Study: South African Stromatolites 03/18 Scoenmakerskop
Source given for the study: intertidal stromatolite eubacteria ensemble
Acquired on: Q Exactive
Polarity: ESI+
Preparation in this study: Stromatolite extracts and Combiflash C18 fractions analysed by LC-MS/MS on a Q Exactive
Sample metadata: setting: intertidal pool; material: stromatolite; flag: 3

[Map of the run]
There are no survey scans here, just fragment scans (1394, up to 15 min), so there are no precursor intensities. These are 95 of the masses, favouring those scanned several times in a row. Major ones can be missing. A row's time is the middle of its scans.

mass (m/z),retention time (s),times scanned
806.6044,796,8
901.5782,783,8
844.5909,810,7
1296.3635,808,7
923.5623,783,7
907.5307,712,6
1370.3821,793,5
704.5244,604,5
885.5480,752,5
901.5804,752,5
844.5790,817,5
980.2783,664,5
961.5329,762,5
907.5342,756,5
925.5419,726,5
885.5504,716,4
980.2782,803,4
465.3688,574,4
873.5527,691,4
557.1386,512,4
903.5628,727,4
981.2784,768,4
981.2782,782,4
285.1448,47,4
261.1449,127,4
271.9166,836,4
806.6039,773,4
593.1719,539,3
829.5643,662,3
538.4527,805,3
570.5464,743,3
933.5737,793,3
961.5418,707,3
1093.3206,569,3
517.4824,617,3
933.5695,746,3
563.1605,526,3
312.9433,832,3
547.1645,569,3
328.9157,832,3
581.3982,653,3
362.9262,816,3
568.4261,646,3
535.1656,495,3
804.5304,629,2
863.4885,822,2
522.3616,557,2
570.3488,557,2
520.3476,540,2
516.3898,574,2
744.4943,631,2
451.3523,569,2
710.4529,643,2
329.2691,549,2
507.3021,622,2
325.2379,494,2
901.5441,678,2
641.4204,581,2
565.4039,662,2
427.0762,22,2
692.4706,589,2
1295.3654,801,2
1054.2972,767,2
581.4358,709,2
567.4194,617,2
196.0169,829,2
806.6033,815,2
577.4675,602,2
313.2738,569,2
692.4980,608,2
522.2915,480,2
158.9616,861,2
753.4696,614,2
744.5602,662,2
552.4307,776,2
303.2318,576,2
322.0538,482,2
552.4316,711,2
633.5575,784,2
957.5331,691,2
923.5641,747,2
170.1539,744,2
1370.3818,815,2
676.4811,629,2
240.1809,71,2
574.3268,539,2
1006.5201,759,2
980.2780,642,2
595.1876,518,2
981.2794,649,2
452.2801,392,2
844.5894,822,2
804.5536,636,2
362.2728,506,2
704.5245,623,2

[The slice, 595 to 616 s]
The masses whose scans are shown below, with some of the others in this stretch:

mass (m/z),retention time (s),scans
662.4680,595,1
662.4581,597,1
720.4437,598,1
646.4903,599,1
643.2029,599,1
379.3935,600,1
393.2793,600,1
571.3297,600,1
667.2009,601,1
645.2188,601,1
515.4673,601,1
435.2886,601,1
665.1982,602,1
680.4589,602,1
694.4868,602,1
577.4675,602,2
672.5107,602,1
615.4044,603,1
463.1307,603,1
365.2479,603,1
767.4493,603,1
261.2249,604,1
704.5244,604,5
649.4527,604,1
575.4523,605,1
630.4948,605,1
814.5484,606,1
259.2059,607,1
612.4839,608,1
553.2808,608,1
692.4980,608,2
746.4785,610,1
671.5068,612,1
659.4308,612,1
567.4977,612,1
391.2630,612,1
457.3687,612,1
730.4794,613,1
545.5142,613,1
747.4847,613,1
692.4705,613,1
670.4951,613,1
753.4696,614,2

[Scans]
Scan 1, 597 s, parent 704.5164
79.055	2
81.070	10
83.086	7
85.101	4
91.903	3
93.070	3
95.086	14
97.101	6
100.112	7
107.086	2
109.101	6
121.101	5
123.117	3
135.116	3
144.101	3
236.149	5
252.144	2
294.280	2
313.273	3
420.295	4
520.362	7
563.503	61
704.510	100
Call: Low-mass fragments fit 135.116 C10H15+, 123.117 C9H15+, 121.101 C9H13+, 109.101 C8H13+, 100.112 C6H14N+, 97.101 C7H13+, 95.086 C7H11+, 93.070 C7H9+, 85.101 C6H13+, 83.086 C6H11+, 81.070 C6H9+. Formula: undetermined. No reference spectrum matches.

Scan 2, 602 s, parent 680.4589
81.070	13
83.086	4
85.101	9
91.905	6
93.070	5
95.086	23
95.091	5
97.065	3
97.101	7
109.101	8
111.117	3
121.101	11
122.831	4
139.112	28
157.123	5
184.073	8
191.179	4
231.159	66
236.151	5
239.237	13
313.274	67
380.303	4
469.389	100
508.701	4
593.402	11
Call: Formula candidates: C34H66NO12+ 0.52. If right, neutral C34H62O12, [M+NH4]+. Under C34H66NO12+: assigned product ions: 469.389 C28H53O5+, 313.274 C19H37O3+, 239.237 C16H31O+, 231.159 C12H23O4+, 157.123 C9H17O2+, 139.112 C9H15O+, 121.101 C9H13+, 109.101 C8H13+, 97.101 C7H13+, 95.086 C7H11+, 93.070 C7H9+, 85.101 C6H13+, 81.070 C6H9+. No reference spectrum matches.

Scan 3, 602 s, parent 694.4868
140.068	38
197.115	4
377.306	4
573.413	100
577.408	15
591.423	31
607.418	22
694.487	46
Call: Formula candidates: C37H69NNaO9+ 0.22. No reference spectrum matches.

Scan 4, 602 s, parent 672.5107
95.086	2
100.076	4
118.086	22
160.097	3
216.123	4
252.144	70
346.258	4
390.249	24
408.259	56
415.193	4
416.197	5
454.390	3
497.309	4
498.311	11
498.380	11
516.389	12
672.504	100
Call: Low-mass fragments fit 118.086 C5H12NO2+, 100.076 C5H10NO+. Formula: undetermined. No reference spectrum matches.

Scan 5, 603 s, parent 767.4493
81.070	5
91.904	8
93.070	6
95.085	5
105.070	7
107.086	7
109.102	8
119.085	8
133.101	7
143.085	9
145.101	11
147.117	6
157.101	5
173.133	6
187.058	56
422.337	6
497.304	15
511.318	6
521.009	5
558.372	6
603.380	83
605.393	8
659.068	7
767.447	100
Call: Likely formula C46H64O8 ([M+Na]+, ion C46H64NaO8+).
Peak formulas, by exact mass: 767.447 = C46H64NaO8+ precursor; 603.380 = C40H52NaO3+ (loss of C6H12O5); 511.318 = C33H44NaO3+; 187.058 = C6H12NaO5+; 173.133 = C13H17+; 157.101 = C12H13+; 147.117 = C11H15+; 145.101 = C11H13+; 143.085 = C11H11+; 133.101 = C10H13+; 119.085 = C9H11+; 109.102 = C8H13+; 107.086 = C8H11+; 105.070 = C8H9+; 95.085 = C7H11+; 93.070 = C7H9+; 81.070 = C6H9+

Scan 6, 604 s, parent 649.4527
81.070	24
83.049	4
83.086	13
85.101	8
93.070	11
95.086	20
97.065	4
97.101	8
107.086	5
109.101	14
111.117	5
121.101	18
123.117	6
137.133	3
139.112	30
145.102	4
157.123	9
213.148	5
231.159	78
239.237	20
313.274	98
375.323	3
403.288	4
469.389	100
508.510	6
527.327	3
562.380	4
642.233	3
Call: Precursor loses C6H12O6 to 469.389. Formula candidates: C34H65O11+ 0.66. If right, neutral C34H64O11, [M+H]+. Under C34H65O11+: fragment formulas: 469.389 C28H53O5+, 313.274 C19H37O3+, 239.237 C16H31O+, 231.159 C12H23O4+, 213.148 C12H21O3+, 157.123 C9H17O2+, 145.102 C11H13+, 139.112 C9H15O+, 123.117 C9H15+, 121.101 C9H13+, 111.117 C8H15+, 109.101 C8H13+, 107.086 C8H11+, 97.101 C7H13+, 97.065 C6H9O+, 95.086 C7H11+, 93.070 C7H9+, 85.101 C6H13+, 83.086 C6H11+, 83.049 C5H7O+, 81.070 C6H9+. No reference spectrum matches.

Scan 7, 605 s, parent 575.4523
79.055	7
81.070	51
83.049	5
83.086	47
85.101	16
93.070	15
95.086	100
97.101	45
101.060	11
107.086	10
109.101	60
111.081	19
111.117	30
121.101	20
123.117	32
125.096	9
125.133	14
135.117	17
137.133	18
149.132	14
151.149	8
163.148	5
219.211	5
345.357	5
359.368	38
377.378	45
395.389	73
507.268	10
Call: Precursor loses C6H12O6 to 395.389. Formula candidates: C32H63O8+ 0.78. If right, neutral C32H62O8, [M+H]+. Under C32H63O8+: fragments: 395.389 C26H51O2+, 377.378 C26H49O+, 219.211 C16H27+, 163.148 C12H19+, 151.149 C11H19+, 149.132 C11H17+, 137.133 C10H17+, 135.117 C10H15+, 125.133 C9H17+, 125.096 C8H13O+, 123.117 C9H15+, 121.101 C9H13+, 111.117 C8H15+, 111.081 C7H11O+, 109.101 C8H13+, 107.086 C8H11+, 101.060 C5H9O2+, 97.101 C7H13+, 95.086 C7H11+, 93.070 C7H9+, 85.101 C6H13+, 83.086 C6H11+, 83.049 C5H7O+, 81.070 C6H9+, 79.055 C6H7+. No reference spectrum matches.

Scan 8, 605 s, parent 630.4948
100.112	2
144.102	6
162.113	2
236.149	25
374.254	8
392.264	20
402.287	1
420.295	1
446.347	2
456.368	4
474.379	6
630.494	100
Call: Ion formula probably C35H68NO8+.
Peak formulas, by exact mass: 630.494 = C35H68NO8+ precursor; 474.379 = C26H52NO6+ (loss of C9H16O2); 456.368 = C26H50NO5+ (loss of C9H18O3); 446.347 = C24H48NO6+ (loss of C11H20O2); 420.295 = C21H42NO7+; 402.287 = C21H40NO6+; 392.264 = C19H38NO7+; 374.254 = C19H36NO6+; 236.149 = C10H22NO5+; 162.113 = C7H16NO3+; 144.102 = C7H14NO2+; 100.112 = C6H14N+

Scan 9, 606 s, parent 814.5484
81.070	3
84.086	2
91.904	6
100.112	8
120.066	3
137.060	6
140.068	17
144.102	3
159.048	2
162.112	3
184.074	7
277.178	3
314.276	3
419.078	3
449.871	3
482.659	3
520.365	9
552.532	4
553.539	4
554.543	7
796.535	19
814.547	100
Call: Low-mass fragments fit 144.102 C7H14NO2+, 120.066 C4H10NO3+, 100.112 C6H14N+, 81.070 C6H9+. Formula: undetermined. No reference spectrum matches.

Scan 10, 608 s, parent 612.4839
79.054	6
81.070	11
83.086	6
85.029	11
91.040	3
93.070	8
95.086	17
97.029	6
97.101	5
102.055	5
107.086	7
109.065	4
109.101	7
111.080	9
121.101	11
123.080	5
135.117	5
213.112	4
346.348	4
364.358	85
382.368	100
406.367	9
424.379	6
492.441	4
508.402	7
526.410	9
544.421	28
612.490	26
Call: Tentatively the lipid HexCer 29:1;O2 (C35H67NO8, [M+H-H2O]+).
Peak formulas, by exact mass: 612.490 = C35H66NO7+ precursor; 544.421 = C30H58NO7+ (loss of C5H8); 526.410 = C30H56NO6+ (loss of C5H10O); 508.402 = C30H54NO5+ (loss of C5H12O2); 424.379 = C26H50NO3+ (loss of C9H16O4); 406.367 = C26H48NO2+; 382.368 = C24H48NO2+; 364.358 = C24H46NO+; 213.112 = C11H17O4+; 135.117 = C10H15+; 123.080 = C8H11O+; 121.101 = C9H13+; 111.080 = C7H11O+; 109.101 = C8H13+; 107.086 = C8H11+; 102.055 = C4H8NO2+; 97.101 = C7H13+; 97.029 = C5H5O2+; 95.086 = C7H11+; 93.070 = C7H9+; 85.029 = C4H5O2+; 83.086 = C6H11+; 81.070 = C6H9+; 79.054 = C6H7+

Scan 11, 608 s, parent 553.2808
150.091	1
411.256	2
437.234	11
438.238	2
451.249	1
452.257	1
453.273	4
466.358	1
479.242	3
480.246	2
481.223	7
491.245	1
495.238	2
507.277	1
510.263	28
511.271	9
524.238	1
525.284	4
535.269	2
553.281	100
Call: Ion formula probably C33H37N4O4+.
Peak formulas, by exact mass: 553.281 = C33H37N4O4+ precursor; 535.269 = C33H35N4O3+ (loss of H2O); 525.284 = C32H37N4O3+ (loss of CO); 511.271 = C31H35N4O3+ (loss of C2H2O); 507.277 = C32H35N4O2+ (loss of CH2O2); 495.238 = C30H31N4O3+ (loss of C3H6O); 491.245 = C31H31N4O2+ (loss of C2H6O2); 481.223 = C29H29N4O3+ (loss of C4H8O); 437.234 = C28H29N4O+ (loss of C5H8O3); 411.256 = C27H31N4+ (loss of C6H6O4)
Candidates for C33H36N4O4 [M+H]+, with the chance of each: CCC1c2cc3[nH]c4c(c5nc(cc6[nH]c(cc(n2)C1C)c(C(C)=O)c6C)C(C)C5CCC(=O)O)CC(=O)c4c3C (18%); CCc1c(C)c2[nH]c1=Cc1[nH]c3c(c1C)C(=O)C(C)C3=C1NC(=Cc3[nH]c(c(C=O)c3C)C=2)C(C)C1CCC(=O)O (10%); not listed (72%)

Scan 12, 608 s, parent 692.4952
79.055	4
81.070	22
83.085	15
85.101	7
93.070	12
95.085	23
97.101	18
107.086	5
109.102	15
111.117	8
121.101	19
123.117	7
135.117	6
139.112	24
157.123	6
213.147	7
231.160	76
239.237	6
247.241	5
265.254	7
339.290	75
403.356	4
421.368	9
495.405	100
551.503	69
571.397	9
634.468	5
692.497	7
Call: Formula candidates: C36H70NO11+ 0.61. If right, neutral C36H66O11, [M+NH4]+. Under C36H70NO11+: peaks explained: 551.503 C35H67O4+, 495.405 C30H55O5+, 421.368 C27H49O3+, 339.290 C21H39O3+, 247.241 C18H31+, 239.237 C16H31O+, 231.160 C12H23O4+, 157.123 C9H17O2+, 139.112 C9H15O+, 135.117 C10H15+, 123.117 C9H15+, 121.101 C9H13+, 111.117 C8H15+, 109.102 C8H13+, 107.086 C8H11+, 97.101 C7H13+, 95.085 C7H11+, 93.070 C7H9+, 85.101 C6H13+, 83.085 C6H11+, 81.070 C6H9+, 79.055 C6H7+. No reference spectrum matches.

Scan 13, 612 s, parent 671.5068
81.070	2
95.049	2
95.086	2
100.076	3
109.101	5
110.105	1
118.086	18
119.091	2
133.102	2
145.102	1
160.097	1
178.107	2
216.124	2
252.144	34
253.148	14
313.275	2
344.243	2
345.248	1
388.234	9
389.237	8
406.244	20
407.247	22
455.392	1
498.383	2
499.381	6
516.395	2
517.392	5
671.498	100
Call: Low-mass fragments fit 133.102 C10H13+, 118.086 C5H12NO2+, 109.101 C8H13+, 100.076 C5H10NO+, 95.086 C7H11+, 95.049 C6H7O+. Formula: undetermined. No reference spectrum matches.

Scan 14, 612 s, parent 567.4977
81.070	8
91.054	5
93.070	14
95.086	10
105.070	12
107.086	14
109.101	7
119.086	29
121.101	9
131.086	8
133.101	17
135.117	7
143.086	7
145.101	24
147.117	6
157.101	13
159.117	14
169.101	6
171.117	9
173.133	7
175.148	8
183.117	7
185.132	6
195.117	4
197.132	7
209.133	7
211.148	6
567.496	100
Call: Ion formula probably C35H67O5+. A better scan would help confirm this.
Peak formulas, by exact mass: 567.496 = C35H67O5+ precursor; 211.148 = C16H19+; 209.133 = C16H17+; 197.132 = C15H17+; 195.117 = C15H15+; 185.132 = C14H17+; 183.117 = C14H15+; 175.148 = C13H19+; 173.133 = C13H17+; 171.117 = C13H15+; 169.101 = C13H13+; 159.117 = C12H15+; 157.101 = C12H13+; 147.117 = C11H15+; 145.101 = C11H13+; 143.086 = C11H11+; 135.117 = C10H15+; 133.101 = C10H13+; 131.086 = C10H11+; 121.101 = C9H13+; 119.086 = C9H11+; 109.101 = C8H13+; 107.086 = C8H11+; 105.070 = C8H9+; 95.086 = C7H11+; 93.070 = C7H9+; 91.054 = C7H7+; 81.070 = C6H9+

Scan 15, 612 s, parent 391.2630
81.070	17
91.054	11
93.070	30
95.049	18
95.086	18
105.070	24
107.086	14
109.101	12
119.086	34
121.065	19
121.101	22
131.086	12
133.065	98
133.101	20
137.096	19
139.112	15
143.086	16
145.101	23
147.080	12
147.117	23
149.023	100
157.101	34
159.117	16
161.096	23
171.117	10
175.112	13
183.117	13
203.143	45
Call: Ion formula probably C27H35O2+.
Peak formulas, by exact mass: 203.143 = C14H19O+ (loss of C13H16O); 183.117 = C14H15+; 175.112 = C12H15O+; 171.117 = C13H15+; 161.096 = C11H13O+; 159.117 = C12H15+; 157.101 = C12H13+; 147.117 = C11H15+; 147.080 = C10H11O+; 145.101 = C11H13+; 143.086 = C11H11+; 139.112 = C9H15O+; 137.096 = C9H13O+; 133.101 = C10H13+; 133.065 = C9H9O+; 131.086 = C10H11+; 121.101 = C9H13+; 121.065 = C8H9O+; 119.086 = C9H11+; 109.101 = C8H13+; 107.086 = C8H11+; 105.070 = C8H9+; 95.086 = C7H11+; 95.049 = C6H7O+; 93.070 = C7H9+; 91.054 = C7H7+; 81.070 = C6H9+
Candidates for C27H34O2 [M+H]+, with the chance of each: CC(C=CC=O)=CC=CC=C(C)C=CC=C(C)C=CC1=C(C)C(=O)CCC1(C)C (in silico) (21%); not listed (79%)

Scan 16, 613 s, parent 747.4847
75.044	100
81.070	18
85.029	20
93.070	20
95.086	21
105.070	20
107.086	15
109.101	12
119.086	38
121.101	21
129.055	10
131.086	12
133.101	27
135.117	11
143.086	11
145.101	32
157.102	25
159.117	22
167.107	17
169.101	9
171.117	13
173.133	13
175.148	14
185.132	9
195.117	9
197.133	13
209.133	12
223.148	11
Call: Ion formula probably C46H67O8+.
Peak formulas, by exact mass: 223.148 = C17H19+; 209.133 = C16H17+; 197.133 = C15H17+; 195.117 = C15H15+; 185.132 = C14H17+; 175.148 = C13H19+; 173.133 = C13H17+; 171.117 = C13H15+; 169.101 = C13H13+; 167.107 = C10H15O2+; 159.117 = C12H15+; 157.102 = C12H13+; 145.101 = C11H13+; 143.086 = C11H11+; 135.117 = C10H15+; 133.101 = C10H13+; 131.086 = C10H11+; 129.055 = C6H9O3+; 121.101 = C9H13+; 119.086 = C9H11+; 109.101 = C8H13+; 107.086 = C8H11+; 105.070 = C8H9+; 95.086 = C7H11+; 93.070 = C7H9+; 85.029 = C4H5O2+; 81.070 = C6H9+; 75.044 = C3H7O2+

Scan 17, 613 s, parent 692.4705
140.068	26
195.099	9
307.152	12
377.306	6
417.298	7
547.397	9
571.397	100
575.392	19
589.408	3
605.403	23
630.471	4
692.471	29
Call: Ion formula probably C37H67NNaO9+.
Peak formulas, by exact mass: 692.471 = C37H67NNaO9+ precursor; 377.306 = C24H41O3+; 307.152 = C15H24NaO5+; 195.099 = C9H16NaO3+; 140.068 = C5H11NNaO2+

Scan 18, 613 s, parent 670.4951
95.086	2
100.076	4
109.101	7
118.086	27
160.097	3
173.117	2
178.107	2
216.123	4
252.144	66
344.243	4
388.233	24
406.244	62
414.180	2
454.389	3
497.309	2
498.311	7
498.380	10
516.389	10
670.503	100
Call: Low-mass fragments fit 118.086 C5H12NO2+, 109.101 C8H13+, 100.076 C5H10NO+. Formula: undetermined. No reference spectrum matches.

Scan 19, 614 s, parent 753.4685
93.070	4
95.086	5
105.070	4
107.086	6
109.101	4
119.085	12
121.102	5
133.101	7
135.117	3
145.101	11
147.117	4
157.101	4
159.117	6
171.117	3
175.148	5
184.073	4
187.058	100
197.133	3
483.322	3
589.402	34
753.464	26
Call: Likely formula C46H66O7 ([M+Na]+, ion C46H66NaO7+).
Peak formulas, by exact mass: 753.464 = C46H66NaO7+ precursor; 589.402 = C40H54NaO2+ (loss of C6H12O5); 187.058 = C6H12NaO5+; 175.148 = C13H19+; 159.117 = C12H15+; 157.101 = C12H13+; 145.101 = C11H13+; 133.101 = C10H13+; 121.102 = C9H13+; 119.085 = C9H11+; 109.101 = C8H13+; 107.086 = C8H11+; 105.070 = C8H9+; 95.086 = C7H11+; 93.070 = C7H9+

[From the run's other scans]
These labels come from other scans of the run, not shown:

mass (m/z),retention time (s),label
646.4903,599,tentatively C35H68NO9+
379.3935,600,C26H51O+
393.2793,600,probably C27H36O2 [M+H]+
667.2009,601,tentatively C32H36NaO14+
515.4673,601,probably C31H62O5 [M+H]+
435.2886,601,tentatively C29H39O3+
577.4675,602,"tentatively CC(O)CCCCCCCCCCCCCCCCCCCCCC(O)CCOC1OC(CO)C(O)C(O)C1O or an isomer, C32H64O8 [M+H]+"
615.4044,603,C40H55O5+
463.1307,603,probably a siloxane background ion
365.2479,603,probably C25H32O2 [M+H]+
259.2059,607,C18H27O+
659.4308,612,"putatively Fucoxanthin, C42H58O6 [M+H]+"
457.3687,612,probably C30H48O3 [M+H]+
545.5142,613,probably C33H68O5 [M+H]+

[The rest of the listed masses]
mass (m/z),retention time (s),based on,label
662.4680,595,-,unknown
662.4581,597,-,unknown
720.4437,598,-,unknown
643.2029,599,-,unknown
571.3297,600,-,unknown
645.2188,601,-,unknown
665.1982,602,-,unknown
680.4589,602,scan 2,unknown
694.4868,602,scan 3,unknown
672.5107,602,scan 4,unknown
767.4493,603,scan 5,probably C46H64O8 [M+Na]+
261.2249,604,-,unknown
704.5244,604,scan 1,unknown
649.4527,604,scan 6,unknown
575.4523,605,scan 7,unknown
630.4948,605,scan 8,tentatively C35H68NO8+
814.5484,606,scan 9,unknown
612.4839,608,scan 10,"tentatively HexCer 29:1;O2, C35H67NO8 [M+H-H2O]+"
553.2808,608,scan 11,tentatively C33H37N4O4+
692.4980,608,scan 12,unknown
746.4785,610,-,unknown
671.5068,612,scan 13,unknown
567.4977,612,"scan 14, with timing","tentatively C35H67O5+, though it may just be [M+Na]+ of the molecule that gives 545.5142 (C33H68O5)"
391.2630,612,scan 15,tentatively C27H35O2+
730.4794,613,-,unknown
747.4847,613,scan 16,tentatively C46H67O8+
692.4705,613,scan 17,tentatively C37H67NNaO9+
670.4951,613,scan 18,unknown
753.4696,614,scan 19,probably C46H66O7 [M+Na]+